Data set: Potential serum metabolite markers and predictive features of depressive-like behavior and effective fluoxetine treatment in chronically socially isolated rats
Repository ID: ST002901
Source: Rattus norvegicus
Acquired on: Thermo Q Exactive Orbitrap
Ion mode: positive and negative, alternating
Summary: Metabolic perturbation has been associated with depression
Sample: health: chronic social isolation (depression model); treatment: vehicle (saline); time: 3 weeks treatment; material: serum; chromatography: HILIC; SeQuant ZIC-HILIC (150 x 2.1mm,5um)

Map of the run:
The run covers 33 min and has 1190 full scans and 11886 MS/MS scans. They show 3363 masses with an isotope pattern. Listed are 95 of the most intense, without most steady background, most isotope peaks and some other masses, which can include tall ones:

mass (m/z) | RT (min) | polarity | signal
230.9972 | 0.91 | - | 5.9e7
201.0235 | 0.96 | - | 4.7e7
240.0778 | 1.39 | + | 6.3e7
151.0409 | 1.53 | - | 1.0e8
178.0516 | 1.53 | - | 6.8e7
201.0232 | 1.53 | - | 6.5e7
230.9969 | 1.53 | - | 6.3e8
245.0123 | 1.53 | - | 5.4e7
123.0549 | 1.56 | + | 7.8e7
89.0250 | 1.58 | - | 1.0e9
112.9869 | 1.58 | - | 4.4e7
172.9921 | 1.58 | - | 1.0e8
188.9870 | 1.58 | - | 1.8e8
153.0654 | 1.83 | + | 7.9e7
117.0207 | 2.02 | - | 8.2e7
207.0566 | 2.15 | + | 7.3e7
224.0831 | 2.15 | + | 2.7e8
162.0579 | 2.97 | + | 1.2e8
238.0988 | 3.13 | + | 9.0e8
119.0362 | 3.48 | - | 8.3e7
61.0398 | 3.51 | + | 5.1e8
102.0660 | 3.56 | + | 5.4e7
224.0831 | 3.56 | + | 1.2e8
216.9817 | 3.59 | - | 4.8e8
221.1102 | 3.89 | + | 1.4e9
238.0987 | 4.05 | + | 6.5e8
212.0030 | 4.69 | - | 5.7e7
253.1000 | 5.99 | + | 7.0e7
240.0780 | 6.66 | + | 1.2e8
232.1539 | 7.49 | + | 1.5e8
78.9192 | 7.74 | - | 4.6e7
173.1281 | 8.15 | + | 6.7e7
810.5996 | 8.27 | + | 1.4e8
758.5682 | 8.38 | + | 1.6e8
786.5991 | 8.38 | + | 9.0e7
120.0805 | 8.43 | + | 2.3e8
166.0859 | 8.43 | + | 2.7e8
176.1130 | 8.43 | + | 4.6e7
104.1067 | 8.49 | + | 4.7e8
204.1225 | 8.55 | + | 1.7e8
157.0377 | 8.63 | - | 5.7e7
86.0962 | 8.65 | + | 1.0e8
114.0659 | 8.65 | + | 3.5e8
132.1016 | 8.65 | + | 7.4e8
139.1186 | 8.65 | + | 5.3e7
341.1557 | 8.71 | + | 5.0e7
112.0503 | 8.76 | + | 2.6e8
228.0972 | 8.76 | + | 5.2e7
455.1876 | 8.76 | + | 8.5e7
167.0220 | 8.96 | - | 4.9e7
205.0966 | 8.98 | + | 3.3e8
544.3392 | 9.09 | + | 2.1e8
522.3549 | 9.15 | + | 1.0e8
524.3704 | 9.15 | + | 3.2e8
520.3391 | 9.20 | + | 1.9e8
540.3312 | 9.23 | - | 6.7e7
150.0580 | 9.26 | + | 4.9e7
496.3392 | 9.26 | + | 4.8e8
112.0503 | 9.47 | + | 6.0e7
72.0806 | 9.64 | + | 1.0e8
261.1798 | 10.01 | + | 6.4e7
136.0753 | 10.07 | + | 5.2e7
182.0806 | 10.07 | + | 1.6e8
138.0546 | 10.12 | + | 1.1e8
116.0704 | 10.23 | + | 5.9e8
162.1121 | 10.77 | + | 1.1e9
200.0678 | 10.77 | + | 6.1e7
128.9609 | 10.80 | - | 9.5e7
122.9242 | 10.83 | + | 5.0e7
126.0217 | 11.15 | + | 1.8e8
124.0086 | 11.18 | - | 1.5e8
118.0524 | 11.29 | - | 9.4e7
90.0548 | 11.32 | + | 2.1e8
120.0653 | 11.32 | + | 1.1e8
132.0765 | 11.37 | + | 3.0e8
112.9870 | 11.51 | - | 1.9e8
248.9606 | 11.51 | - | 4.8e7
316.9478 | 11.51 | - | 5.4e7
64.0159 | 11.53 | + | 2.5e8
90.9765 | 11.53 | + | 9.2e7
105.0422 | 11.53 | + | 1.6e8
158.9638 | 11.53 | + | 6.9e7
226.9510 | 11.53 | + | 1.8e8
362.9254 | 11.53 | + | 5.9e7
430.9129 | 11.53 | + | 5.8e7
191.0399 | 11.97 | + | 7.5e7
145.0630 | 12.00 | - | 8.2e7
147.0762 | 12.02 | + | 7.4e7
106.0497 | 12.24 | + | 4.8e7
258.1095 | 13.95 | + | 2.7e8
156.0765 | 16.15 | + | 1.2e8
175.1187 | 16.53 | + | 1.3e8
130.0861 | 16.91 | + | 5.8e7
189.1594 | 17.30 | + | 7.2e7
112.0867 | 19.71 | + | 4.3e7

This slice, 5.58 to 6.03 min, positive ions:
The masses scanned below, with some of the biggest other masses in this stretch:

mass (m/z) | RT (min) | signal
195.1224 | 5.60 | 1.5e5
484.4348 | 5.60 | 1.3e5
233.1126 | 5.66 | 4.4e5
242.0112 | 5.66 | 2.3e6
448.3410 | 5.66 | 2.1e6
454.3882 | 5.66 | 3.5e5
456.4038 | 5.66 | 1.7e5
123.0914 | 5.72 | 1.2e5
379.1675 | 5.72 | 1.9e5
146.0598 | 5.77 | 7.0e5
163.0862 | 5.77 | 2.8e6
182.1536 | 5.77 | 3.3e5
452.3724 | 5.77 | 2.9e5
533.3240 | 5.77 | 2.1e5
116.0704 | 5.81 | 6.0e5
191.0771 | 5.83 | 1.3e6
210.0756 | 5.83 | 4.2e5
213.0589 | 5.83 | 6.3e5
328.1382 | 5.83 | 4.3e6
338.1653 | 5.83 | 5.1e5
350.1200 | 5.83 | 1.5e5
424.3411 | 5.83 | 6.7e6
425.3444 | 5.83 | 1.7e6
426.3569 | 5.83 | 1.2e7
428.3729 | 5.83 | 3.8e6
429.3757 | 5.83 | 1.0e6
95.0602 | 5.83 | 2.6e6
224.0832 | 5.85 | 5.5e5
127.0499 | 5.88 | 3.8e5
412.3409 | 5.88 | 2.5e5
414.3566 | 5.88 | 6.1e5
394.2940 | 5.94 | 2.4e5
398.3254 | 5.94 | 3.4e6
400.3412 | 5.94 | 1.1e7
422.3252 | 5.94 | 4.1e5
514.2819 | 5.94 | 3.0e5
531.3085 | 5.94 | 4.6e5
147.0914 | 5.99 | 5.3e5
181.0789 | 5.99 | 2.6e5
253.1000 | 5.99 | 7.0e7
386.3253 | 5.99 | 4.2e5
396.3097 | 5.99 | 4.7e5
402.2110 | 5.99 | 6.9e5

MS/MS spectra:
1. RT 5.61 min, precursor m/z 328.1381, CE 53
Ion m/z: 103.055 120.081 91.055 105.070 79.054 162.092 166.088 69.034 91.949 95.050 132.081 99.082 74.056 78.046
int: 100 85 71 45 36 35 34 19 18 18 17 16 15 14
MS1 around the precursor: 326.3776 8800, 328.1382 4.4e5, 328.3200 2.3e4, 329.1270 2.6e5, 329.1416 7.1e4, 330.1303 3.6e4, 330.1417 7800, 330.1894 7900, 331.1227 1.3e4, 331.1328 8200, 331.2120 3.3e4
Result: Likely formula C15H21NO7 ([M+H]+, ion C15H22NO7+). Confidence 0.96.
Peaks: m/z 69.034 C4H5O+; m/z 79.054 C6H7+; m/z 91.055 C7H7+; m/z 95.050 C6H7O+; m/z 103.055 C8H7+; m/z 105.070 C8H9+; m/z 120.081 C8H10N+; m/z 132.081 C9H10N+; m/z 162.092 C10H12NO+
Possible structures for C15H21NO7 [M+H]+ (probability): O=CC(NC(Cc1ccccc1)C(=O)O)C(O)C(O)C(O)CO, p=0.13; O=C(O)C(Cc1ccccc1)NC1OC(CO)C(O)C(O)C1O (in silico), p=0.05; not listed, p=0.82

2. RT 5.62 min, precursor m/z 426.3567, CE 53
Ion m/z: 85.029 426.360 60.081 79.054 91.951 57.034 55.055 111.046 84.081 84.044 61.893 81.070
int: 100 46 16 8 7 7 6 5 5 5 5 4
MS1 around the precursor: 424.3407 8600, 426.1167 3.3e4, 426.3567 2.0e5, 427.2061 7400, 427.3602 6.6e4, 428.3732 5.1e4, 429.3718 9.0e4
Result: Tentative: CAR 18:1 (C25H47NO4, [M+H]+). Double-bond position and branching are not determined. Belongs to acylcarnitine.
Peaks: m/z 55.055 C4H7+; m/z 57.034 C3H5O+; m/z 60.081 C3H10N+; m/z 81.070 C6H9+; m/z 85.029 C4H5O2+; m/z 426.360 C25H48NO4+ (precursor)

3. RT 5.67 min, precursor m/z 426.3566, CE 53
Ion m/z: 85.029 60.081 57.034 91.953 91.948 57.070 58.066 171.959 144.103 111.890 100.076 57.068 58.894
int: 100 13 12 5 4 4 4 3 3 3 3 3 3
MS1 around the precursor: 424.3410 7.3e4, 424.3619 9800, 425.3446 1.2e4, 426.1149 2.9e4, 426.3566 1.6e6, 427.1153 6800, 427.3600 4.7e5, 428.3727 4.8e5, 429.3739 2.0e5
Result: Ion formula C25H48NO4+; adduct and structure open. Confidence 1.00. Class: Fatty Acyls.
Peaks: m/z 57.034 C3H5O+; m/z 57.070 C4H9+; m/z 60.081 C3H10N+; m/z 85.029 C4H5O2+

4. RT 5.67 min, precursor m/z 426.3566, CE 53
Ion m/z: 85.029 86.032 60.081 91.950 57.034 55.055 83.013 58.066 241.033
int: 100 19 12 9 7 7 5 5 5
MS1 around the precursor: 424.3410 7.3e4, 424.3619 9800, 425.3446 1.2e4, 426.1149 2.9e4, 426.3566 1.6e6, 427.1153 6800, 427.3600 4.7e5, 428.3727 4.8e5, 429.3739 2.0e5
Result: Ion formula C25H48NO4+; adduct and structure open. Confidence 1.00. Class: Fatty Acyls.
Peaks: m/z 55.055 C4H7+; m/z 57.034 C3H5O+; m/z 58.066 C3H8N+; m/z 60.081 C3H10N+; m/z 83.013 C4H3O2+; m/z 85.029 C4H5O2+

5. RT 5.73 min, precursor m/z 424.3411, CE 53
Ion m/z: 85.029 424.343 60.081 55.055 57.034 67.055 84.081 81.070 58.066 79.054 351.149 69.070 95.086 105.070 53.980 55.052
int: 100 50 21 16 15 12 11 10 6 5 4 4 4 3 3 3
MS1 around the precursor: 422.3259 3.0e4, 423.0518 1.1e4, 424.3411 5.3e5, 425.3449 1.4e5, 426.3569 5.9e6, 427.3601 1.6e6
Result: Ion formula C25H46NO4+; adduct and structure open. Confidence 1.00. Class: Fatty Acyls.
Peaks: m/z 55.055 C4H7+; m/z 57.034 C3H5O+; m/z 58.066 C3H8N+; m/z 60.081 C3H10N+; m/z 67.055 C5H7+; m/z 79.054 C6H7+; m/z 81.070 C6H9+; m/z 84.081 C5H10N+; m/z 85.029 C4H5O2+; m/z 424.343 C25H46NO4+ (precursor)

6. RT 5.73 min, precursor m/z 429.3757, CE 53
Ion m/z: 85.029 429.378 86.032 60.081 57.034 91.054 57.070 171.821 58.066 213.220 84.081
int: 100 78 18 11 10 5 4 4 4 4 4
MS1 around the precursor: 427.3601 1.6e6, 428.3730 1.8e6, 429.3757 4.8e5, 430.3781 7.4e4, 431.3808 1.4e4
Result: No confident match or formula.

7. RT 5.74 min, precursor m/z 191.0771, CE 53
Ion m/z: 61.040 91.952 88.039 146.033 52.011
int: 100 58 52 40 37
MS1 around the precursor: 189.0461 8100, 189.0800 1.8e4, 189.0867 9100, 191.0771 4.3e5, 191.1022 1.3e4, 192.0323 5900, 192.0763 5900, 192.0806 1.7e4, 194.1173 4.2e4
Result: Ion formula probably C5H11N4O4+. Confidence 0.88. Class: Carboxylic acids and derivatives.
Peaks: m/z 88.039 C3H6NO2+

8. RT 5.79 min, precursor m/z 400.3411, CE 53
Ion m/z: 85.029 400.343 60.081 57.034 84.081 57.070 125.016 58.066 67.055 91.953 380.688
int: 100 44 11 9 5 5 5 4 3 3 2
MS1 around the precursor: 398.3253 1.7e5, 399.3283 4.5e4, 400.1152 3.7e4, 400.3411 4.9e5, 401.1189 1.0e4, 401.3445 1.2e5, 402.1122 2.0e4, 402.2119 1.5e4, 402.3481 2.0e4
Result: Ion formula C23H46NO4+; adduct and structure open. Confidence 1.00. Class: Fatty Acyls.
Peaks: m/z 57.034 C3H5O+; m/z 57.070 C4H9+; m/z 58.066 C3H8N+; m/z 60.081 C3H10N+; m/z 84.081 C5H10N+; m/z 85.029 C4H5O2+; m/z 400.343 C23H46NO4+ (precursor)

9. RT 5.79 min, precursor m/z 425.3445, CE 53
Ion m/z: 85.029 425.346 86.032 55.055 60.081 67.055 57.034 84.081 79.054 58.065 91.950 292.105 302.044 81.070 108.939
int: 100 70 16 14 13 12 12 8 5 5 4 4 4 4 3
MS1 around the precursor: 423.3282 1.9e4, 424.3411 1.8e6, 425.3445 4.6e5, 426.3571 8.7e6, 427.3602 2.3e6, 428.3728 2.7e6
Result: Ion formula C25H46NO4+; adduct and structure open. Confidence 0.96. Class: Fatty Acyls. What was isolated is the M+1 isotope of that ion.

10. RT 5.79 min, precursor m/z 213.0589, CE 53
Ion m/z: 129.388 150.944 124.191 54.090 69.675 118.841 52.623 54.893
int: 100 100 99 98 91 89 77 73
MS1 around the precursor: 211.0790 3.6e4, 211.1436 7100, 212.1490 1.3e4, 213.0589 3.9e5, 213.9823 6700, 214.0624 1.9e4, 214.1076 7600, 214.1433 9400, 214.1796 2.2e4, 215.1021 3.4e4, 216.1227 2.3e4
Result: Ion formula probably C5H10N4NaO4+. Another ion of the same compound would help confirm this. Some main peaks are unassigned, so the spectrum may be mixed.

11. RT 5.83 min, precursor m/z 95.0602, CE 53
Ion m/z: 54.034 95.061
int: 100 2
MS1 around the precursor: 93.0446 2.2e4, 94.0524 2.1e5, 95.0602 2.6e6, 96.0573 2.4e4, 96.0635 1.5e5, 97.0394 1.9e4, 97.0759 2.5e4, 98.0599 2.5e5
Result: Ion formula C5H7N2+; adduct and structure open. A better scan would help confirm this. Confidence 0.98.
Peaks: m/z 54.034 C3H4N+ (loss of C2H3N); m/z 95.061 C5H7N2+ (precursor)

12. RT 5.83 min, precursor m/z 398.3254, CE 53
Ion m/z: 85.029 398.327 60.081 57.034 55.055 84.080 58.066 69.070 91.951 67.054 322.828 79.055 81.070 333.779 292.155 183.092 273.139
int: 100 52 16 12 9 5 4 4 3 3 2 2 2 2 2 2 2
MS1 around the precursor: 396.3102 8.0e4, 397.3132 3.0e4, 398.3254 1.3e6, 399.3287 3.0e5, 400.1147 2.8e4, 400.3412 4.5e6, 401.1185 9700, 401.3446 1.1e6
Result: Ion formula C23H44NO4+; adduct and structure open. Confidence 1.00. Class: Fatty Acyls.
Peaks: m/z 55.055 C4H7+; m/z 57.034 C3H5O+; m/z 58.066 C3H8N+; m/z 60.081 C3H10N+; m/z 84.080 C5H10N+; m/z 85.029 C4H5O2+; m/z 398.327 C23H44NO4+ (precursor)

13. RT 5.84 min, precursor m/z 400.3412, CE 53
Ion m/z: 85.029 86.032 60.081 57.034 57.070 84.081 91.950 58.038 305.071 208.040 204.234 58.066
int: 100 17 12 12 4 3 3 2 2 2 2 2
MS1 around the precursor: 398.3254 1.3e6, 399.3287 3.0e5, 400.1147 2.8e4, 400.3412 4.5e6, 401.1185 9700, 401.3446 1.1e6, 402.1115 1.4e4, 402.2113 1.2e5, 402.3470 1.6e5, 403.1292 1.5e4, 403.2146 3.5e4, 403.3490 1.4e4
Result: Ion formula C23H46NO4+; adduct and structure open. Confidence 1.00. Class: Fatty Acyls.
Peaks: m/z 57.034 C3H5O+; m/z 57.070 C4H9+; m/z 60.081 C3H10N+; m/z 85.029 C4H5O2+

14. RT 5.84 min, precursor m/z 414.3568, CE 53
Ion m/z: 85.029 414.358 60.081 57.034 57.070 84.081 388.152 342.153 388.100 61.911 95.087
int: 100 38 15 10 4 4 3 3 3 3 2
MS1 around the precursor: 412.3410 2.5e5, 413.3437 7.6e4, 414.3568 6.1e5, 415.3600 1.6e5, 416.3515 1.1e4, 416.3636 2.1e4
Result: Ion formula C24H48NO4+; adduct and structure open. Confidence 1.00. Class: Fatty Acyls.
Peaks: m/z 57.034 C3H5O+; m/z 57.070 C4H9+; m/z 60.081 C3H10N+; m/z 84.081 C5H10N+; m/z 85.029 C4H5O2+; m/z 414.358 C24H48NO4+ (precursor)

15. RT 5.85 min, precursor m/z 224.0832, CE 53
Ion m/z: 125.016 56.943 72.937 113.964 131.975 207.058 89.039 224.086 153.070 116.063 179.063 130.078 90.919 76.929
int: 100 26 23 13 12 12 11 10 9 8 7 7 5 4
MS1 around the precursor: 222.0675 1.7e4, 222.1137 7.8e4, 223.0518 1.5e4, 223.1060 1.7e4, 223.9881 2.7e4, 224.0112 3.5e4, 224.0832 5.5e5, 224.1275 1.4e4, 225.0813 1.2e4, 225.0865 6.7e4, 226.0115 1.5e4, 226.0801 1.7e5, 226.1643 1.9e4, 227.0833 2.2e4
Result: Ion formula C12H15ClNO+; adduct and structure open. Confidence 1.00. Class: Benzene and substituted derivatives.
Peaks: m/z 89.039 C7H5+; m/z 125.016 C7H6Cl+ (loss of C5H9NO); m/z 179.063 C11H12Cl+ (loss of CH3NO); m/z 207.058 C12H12ClO+ (loss of NH3); m/z 224.086 C12H15ClNO+ (precursor)

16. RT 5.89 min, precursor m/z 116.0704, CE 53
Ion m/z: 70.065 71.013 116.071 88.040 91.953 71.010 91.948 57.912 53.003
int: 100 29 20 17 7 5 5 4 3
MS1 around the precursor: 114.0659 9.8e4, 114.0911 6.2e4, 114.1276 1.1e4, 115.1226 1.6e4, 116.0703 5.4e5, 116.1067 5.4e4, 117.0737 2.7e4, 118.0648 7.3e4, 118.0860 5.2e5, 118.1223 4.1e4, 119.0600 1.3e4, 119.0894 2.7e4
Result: Likely formula C5H9NO2 ([M+H]+, ion C5H10NO2+). Confidence 0.85. Class: Carboxylic acids and derivatives.
Peaks: m/z 70.065 C4H8N+ (loss of CH2O2); m/z 71.013 C3H3O2+ (loss of C2H7N); m/z 88.040 C3H6NO2+ (loss of C2H4); m/z 116.071 C5H10NO2+ (precursor)
Possible structures for C5H9NO2 [M+H]+ (probability): Proline, O=C(O)C1CCCN1, p=0.39; not listed, p=0.61

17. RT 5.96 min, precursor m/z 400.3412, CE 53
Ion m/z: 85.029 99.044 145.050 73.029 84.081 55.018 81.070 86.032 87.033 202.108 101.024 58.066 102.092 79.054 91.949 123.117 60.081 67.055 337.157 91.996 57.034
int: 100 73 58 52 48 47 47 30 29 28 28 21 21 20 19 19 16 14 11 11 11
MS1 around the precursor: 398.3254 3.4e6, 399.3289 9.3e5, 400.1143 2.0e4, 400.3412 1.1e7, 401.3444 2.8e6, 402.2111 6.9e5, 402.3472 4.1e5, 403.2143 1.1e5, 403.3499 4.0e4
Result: Ion formula C23H46NO4+; adduct and structure open. Confidence 0.98.
Peaks: m/z 55.018 C3H3O+; m/z 57.034 C3H5O+; m/z 58.066 C3H8N+; m/z 60.081 C3H10N+; m/z 67.055 C5H7+; m/z 73.029 C3H5O2+; m/z 79.054 C6H7+; m/z 81.070 C6H9+; m/z 84.081 C5H10N+; m/z 85.029 C4H5O2+; m/z 99.044 C5H7O2+; m/z 101.024 C4H5O3+; m/z 102.092 C5H12NO+; m/z 123.117 C9H15+; m/z 145.050 C6H9O4+; m/z 202.108 C9H16NO4+

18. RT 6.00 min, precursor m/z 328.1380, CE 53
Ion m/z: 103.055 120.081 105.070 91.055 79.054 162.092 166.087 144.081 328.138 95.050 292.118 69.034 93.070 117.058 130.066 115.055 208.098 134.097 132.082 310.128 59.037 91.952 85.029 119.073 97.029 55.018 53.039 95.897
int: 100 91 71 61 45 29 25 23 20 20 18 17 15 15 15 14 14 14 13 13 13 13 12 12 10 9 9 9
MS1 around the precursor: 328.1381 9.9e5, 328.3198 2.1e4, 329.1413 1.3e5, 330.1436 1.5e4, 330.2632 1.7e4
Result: Likely formula C15H21NO7 ([M+H]+, ion C15H22NO7+). Confidence 0.98.
Peaks: m/z 53.039 C4H5+; m/z 55.018 C3H3O+; m/z 69.034 C4H5O+; m/z 79.054 C6H7+; m/z 85.029 C4H5O2+; m/z 91.055 C7H7+; m/z 93.070 C7H9+; m/z 95.050 C6H7O+; m/z 97.029 C5H5O2+; m/z 103.055 C8H7+; m/z 105.070 C8H9+; m/z 115.055 C9H7+; m/z 117.058 C8H7N+•; m/z 119.073 C8H9N+•; m/z 120.081 C8H10N+; m/z 130.066 C9H8N+; m/z 132.082 C9H10N+; m/z 134.097 C9H12N+; m/z 144.081 C10H10N+; m/z 162.092 C10H12NO+; m/z 166.087 C9H12NO2+; m/z 208.098 C11H14NO3+; m/z 292.118 C15H18NO5+ (loss of 2 H2O); m/z 328.138 C15H22NO7+ (precursor)
Possible structures for C15H21NO7 [M+H]+ (probability): O=CC(NC(Cc1ccccc1)C(=O)O)C(O)C(O)C(O)CO, p=0.13; O=C(O)C(Cc1ccccc1)NC1OC(CO)C(O)C(O)C1O (in silico), p=0.05; not listed, p=0.82

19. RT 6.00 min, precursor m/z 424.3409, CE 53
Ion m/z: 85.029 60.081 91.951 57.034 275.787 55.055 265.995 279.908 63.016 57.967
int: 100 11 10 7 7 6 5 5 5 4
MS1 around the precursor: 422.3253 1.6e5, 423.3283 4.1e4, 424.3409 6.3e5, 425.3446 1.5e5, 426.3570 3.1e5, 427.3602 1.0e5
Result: Ion formula C25H46NO4+; adduct and structure open. Confidence 1.00. Class: Fatty Acyls.
Peaks: m/z 55.055 C4H7+; m/z 57.034 C3H5O+; m/z 60.081 C3H10N+; m/z 85.029 C4H5O2+

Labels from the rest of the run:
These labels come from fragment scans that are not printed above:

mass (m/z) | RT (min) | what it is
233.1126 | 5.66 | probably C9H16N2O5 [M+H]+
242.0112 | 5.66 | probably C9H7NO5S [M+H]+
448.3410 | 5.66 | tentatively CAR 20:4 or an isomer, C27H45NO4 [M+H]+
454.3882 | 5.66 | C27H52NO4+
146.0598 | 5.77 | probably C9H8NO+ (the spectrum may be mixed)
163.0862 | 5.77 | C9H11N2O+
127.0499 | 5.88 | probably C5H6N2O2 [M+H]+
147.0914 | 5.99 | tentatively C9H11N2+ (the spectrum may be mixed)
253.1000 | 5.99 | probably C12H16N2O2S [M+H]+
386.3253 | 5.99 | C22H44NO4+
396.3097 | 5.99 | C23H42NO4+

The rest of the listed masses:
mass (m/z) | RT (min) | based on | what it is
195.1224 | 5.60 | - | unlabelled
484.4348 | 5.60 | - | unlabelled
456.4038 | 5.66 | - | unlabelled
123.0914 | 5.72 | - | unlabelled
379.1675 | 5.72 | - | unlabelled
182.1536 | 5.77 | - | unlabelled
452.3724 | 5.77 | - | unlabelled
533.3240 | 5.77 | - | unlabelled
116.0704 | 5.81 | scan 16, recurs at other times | probably C5H9NO2 [M+H]+ (perhaps background, or a peak's tail)
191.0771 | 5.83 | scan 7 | tentatively C5H11N4O4+
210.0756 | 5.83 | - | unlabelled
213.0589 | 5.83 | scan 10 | tentatively C5H10N4NaO4+ (the spectrum may be mixed)
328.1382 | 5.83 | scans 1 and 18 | probably C15H21NO7 [M+H]+
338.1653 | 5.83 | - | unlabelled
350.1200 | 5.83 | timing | probably [M+Na]+ of the molecule that gives 328.1382 (C15H21NO7)
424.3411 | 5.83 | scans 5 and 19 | C25H46NO4+
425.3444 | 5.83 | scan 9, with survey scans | probably an isotope peak of 424.3411
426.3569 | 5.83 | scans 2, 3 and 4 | tentatively CAR 18:1 or an isomer, C25H47NO4 [M+H]+
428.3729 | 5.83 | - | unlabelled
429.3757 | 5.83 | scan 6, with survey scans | probably an isotope peak of 428.3729
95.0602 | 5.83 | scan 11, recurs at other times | probably C5H7N2+ (perhaps background, or a peak's tail)
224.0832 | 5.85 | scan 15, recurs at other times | C12H15ClNO+ (perhaps background, or a peak's tail)
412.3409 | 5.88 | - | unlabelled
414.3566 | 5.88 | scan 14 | C24H48NO4+
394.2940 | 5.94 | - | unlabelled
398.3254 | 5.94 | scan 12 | C23H44NO4+
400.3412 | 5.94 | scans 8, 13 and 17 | C23H46NO4+
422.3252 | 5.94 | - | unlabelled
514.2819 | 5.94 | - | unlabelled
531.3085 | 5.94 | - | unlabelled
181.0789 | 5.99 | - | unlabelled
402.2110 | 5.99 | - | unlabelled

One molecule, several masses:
- At 5.83 min, 2 masses probably come from one molecule, C15H21NO7: 328.1382 [M+H]+ and 350.1200 [M+Na]+.